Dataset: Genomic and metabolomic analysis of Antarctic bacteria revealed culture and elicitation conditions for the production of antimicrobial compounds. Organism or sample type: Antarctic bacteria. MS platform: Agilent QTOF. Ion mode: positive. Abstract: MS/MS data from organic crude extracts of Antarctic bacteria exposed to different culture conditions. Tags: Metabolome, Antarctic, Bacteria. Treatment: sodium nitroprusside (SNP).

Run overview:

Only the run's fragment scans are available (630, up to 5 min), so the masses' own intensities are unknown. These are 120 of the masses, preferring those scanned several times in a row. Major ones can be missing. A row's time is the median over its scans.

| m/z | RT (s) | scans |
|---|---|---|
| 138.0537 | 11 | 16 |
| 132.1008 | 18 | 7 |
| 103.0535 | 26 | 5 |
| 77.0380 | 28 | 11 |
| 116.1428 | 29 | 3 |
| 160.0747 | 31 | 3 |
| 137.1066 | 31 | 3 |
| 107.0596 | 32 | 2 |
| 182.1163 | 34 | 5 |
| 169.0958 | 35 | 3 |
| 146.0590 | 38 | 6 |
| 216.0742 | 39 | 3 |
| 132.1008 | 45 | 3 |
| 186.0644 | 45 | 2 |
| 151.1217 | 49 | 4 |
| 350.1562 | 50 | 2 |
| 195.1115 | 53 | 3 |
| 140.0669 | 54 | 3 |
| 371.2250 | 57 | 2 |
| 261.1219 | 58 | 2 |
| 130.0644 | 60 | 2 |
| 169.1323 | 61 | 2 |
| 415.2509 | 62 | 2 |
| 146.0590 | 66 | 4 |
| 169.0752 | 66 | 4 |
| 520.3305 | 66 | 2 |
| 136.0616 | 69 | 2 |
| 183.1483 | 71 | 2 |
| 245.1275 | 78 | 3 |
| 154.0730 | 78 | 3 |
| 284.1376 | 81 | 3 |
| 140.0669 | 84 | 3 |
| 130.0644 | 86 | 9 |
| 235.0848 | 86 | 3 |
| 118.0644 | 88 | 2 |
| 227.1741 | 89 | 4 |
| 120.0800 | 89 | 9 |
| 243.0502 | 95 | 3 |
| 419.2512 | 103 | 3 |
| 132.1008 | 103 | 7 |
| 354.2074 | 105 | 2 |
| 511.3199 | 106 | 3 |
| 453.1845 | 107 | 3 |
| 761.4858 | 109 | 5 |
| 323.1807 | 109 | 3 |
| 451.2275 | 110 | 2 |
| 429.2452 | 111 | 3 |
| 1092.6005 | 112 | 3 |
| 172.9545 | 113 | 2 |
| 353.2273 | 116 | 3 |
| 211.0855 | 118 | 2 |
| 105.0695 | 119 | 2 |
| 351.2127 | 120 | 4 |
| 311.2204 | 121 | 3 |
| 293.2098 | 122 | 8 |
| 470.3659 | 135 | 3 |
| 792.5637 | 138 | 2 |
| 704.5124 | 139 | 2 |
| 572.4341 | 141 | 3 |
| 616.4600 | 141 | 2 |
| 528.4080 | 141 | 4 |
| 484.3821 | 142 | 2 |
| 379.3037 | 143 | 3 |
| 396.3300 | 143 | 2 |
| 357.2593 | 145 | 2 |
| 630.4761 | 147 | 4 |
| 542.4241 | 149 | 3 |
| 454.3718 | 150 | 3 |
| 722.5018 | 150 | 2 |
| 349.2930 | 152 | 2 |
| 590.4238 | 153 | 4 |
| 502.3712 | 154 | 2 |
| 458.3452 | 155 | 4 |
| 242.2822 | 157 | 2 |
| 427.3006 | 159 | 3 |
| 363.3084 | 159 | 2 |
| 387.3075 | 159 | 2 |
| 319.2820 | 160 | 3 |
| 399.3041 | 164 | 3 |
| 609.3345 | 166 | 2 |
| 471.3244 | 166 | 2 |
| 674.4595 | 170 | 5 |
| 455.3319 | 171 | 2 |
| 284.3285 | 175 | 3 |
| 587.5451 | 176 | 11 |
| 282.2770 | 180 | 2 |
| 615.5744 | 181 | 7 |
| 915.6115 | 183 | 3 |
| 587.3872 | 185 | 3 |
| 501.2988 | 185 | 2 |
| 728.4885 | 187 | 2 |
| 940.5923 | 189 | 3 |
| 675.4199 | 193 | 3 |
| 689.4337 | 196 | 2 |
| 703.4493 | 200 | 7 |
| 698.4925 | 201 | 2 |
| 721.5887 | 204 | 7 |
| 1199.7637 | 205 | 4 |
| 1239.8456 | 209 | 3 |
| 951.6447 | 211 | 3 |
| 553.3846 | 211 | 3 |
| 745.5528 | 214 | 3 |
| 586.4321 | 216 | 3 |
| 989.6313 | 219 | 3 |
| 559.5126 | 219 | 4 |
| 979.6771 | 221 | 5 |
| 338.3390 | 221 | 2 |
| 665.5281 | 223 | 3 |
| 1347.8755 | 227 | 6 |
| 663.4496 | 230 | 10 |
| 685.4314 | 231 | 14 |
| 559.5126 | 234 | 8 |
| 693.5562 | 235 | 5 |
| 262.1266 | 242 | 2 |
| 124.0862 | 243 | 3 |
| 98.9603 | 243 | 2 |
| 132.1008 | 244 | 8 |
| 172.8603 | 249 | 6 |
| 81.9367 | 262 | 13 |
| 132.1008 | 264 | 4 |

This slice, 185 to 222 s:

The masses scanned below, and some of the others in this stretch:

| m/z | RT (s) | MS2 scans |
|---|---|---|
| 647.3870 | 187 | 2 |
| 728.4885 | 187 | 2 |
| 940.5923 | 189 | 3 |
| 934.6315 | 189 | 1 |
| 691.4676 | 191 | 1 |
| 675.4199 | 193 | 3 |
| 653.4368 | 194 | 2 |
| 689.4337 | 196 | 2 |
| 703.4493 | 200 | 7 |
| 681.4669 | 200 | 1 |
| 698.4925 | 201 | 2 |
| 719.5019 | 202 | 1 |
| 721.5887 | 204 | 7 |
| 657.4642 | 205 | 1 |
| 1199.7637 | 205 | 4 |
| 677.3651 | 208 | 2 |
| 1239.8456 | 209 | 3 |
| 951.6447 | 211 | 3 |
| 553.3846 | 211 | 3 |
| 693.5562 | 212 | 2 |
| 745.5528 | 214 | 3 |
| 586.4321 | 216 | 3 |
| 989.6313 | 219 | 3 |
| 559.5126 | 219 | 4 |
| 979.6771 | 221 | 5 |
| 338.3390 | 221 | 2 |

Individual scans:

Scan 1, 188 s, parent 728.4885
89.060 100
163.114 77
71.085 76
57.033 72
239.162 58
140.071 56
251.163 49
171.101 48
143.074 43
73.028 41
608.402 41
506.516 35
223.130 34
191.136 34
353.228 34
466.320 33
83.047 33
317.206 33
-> By mass alone: 89.060 C4H9O2+, 73.028 C3H5O2+, 71.085 C5H11+, 57.033 C3H5O+. Commonly read as 89.060 (polyethylene glycol unit), though other structures fit. No confident formula. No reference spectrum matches.

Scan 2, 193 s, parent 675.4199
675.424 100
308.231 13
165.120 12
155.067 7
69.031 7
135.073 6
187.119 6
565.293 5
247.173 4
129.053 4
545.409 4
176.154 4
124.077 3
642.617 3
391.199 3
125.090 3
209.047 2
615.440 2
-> Tentative composition C40H60NaO7+. A better scan would help confirm this.

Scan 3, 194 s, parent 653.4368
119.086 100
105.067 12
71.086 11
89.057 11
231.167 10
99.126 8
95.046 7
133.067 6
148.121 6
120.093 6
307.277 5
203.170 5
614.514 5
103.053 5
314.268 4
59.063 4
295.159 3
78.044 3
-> Tentative composition C40H61O7+. Another ion of the same compound would help confirm this.
Peak formulas, by exact mass:
71.086 C5H11+
103.053 C8H7+
119.086 C9H11+

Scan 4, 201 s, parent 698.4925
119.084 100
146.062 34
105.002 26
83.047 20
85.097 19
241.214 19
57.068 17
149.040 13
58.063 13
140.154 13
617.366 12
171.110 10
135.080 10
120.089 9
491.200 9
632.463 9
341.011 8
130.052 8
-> Tentative composition C42H68NO7+. A better scan would help confirm this.
Peak formulas, by exact mass:
57.068 C4H9+
119.084 C9H11+
135.080 C9H11O+
241.214 C15H29O2+
632.463 C41H62NO4+
Structure candidates for C42H64O7 [M+NH4]+, most likely first:
CCCCCCCCCCCCCCCCCC(=O)OCC(O)C1OC(c2ccc(C)c(C)c2)OC2COC(c3ccc(C)c(C)c3)OC21: 21%
other: 79%

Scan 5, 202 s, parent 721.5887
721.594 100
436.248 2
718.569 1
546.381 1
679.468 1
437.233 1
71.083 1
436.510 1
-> Tentative composition C51H77O2+. A better scan would help confirm this.

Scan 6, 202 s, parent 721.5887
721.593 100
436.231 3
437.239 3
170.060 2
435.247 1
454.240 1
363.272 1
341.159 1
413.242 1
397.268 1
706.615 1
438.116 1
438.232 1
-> Tentative composition C51H77O2+. A better scan would help confirm this.

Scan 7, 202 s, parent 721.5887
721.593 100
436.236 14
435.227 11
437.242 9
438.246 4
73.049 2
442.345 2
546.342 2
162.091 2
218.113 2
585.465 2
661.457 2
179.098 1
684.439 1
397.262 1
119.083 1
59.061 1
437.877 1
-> Tentative composition C51H77O2+. A better scan would help confirm this.

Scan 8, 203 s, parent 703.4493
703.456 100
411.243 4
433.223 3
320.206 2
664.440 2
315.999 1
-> Tentative composition C42H64NaO7+. A better scan would help confirm this.

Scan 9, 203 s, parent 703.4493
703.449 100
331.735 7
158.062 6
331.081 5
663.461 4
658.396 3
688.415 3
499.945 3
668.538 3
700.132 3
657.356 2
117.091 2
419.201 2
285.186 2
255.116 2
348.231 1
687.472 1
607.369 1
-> Tentative composition C42H64NaO7+. A better scan would help confirm this.

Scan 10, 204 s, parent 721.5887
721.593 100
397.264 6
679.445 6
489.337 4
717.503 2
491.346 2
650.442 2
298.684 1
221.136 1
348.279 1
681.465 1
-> Tentative composition C51H77O2+. A better scan would help confirm this.

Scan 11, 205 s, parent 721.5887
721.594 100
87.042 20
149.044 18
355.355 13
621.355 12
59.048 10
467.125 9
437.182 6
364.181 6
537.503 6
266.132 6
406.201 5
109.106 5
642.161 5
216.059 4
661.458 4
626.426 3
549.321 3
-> Tentative composition C51H77O2+. A better scan would help confirm this.

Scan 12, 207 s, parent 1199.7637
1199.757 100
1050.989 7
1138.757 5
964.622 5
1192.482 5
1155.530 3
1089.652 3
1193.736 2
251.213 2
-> Tentative composition C73H108NaO12+. A better scan would help confirm this.

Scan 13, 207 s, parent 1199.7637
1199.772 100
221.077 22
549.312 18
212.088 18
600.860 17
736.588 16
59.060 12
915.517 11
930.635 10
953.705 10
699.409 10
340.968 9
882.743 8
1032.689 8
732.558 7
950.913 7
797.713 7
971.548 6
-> [M+Na]+ of C73H108O12, probably Antioxidant 1010, CC(C)(C)c1cc(CCC(=O)OCC(COC(=O)CCc2cc(C(C)(C)C)c(O)c(C(C)(C)C)c2)(COC(=O)CCc2cc(C(C)(C)C)c(O)c(C(C)(C)C)c2)COC(=O)CCc2cc(C(C)(C)C)c(O)c(C(C)(C)C)c2)cc(C(C)(C)C)c1O. A better scan would help confirm this.
Peak formulas, by exact mass:
221.077 C10H14NaO4+
1199.772 C73H108NaO12+ (precursor)
Structure candidates for C73H108O12 [M+Na]+, most likely first:
Antioxidant 1010, CC(C)(C)c1cc(CCC(=O)OCC(COC(=O)CCc2cc(C(C)(C)C)c(O)c(C(C)(C)C)c2)(COC(=O)CCc2cc(C(C)(C)C)c(O)c(C(C)(C)C)c2)COC(=O)CCc2cc(C(C)(C)C)c(O)c(C(C)(C)C)c2)cc(C(C)(C)C)c1O: 86%
other: 14%

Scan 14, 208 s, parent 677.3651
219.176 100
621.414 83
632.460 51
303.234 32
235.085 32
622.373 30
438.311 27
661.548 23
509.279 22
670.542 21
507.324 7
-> Tentative composition C41H49N4O5+. A better scan would help confirm this.

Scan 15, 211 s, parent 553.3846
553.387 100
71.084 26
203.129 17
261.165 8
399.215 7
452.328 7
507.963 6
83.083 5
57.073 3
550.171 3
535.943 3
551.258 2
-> [M+Na]+ of C33H54O5; probably vitamin e succinate, Cc1c(C)c2c(c(C)c1OC(=O)CCC(=O)O)CCC(C)(CCCC(C)CCCC(C)CCCC(C)C)O2 or a near isomer. A better scan would help confirm this.
Peak formulas, by exact mass:
71.084 C5H11+
203.129 C10H19O4+
261.165 C20H21+
399.215 C22H32NaO5+
553.387 C33H54NaO5+ (precursor)

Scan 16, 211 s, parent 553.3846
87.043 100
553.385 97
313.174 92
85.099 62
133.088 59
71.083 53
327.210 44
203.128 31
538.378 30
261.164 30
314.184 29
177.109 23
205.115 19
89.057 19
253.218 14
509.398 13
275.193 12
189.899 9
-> Tentative composition C33H54NaO5+. A better scan would help confirm this.

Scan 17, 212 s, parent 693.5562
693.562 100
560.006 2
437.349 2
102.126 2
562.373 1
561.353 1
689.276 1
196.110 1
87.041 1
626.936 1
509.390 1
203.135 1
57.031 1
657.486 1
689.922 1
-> Tentative composition C40H78NaO7+. A better scan would help confirm this.

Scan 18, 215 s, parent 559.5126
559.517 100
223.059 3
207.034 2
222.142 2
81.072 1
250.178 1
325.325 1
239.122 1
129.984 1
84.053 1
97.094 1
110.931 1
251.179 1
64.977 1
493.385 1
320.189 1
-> The ion is C34H68N2NaO2+. Another ion of the same compound would help confirm this.

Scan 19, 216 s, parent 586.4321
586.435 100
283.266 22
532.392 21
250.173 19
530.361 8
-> Ion C36H61NO3P+, likely [M+H]+ of C36H60NO3P; structure open. Class: Benzene and substituted derivatives. A better scan would help confirm this.
Peak formulas, by exact mass:
532.392 C32H55NO3P+
586.435 C36H61NO3P+ (precursor)

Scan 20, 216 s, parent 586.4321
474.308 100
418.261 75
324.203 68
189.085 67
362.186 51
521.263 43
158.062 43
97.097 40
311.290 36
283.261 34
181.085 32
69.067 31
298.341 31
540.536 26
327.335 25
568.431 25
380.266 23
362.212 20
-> Tentative composition C36H61NO3P+. A better scan would help confirm this.

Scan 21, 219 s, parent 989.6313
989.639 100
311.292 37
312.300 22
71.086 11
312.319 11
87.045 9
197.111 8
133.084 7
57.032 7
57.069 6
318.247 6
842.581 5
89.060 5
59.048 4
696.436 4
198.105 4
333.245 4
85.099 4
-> By mass alone: 89.060 C4H9O2+, 87.045 C4H7O2+, 71.086 C5H11+, 59.048 C3H7O+, 57.069 C4H9+, 57.032 C3H5O+. No confident formula. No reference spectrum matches.

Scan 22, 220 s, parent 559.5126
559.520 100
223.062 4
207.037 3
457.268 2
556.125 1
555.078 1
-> The ion is C34H68N2NaO2+. Another ion of the same compound would help confirm this.

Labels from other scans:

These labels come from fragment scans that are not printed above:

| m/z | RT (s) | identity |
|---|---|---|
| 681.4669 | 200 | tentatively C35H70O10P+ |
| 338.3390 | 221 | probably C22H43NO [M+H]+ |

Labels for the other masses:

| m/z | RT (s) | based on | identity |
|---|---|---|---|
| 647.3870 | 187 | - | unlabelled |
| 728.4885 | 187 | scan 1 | unlabelled |
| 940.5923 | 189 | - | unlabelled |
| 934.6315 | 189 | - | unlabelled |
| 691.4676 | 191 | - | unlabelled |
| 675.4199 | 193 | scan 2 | tentatively C40H60NaO7+ |
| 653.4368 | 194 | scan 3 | tentatively C40H61O7+ |
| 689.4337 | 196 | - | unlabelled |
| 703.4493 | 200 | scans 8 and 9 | tentatively C42H64NaO7+ |
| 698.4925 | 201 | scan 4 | tentatively C42H68NO7+ |
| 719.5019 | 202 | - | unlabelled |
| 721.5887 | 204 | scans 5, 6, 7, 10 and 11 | tentatively C51H77O2+ |
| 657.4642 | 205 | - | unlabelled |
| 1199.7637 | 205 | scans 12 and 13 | likely Antioxidant 1010, C73H108O12 [M+Na]+, usually a lab contaminant |
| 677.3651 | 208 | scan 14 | tentatively C41H49N4O5+ |
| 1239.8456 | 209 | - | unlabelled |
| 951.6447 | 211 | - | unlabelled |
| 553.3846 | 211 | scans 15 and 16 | likely vitamin e succinate or an isomer, C33H54O5 [M+Na]+ |
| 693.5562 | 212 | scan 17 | tentatively C40H78NaO7+ |
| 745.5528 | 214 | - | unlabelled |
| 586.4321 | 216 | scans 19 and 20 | probably C36H60NO3P [M+H]+ |
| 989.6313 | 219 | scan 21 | unlabelled |
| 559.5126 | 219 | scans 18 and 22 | probably C34H68N2NaO2+ |
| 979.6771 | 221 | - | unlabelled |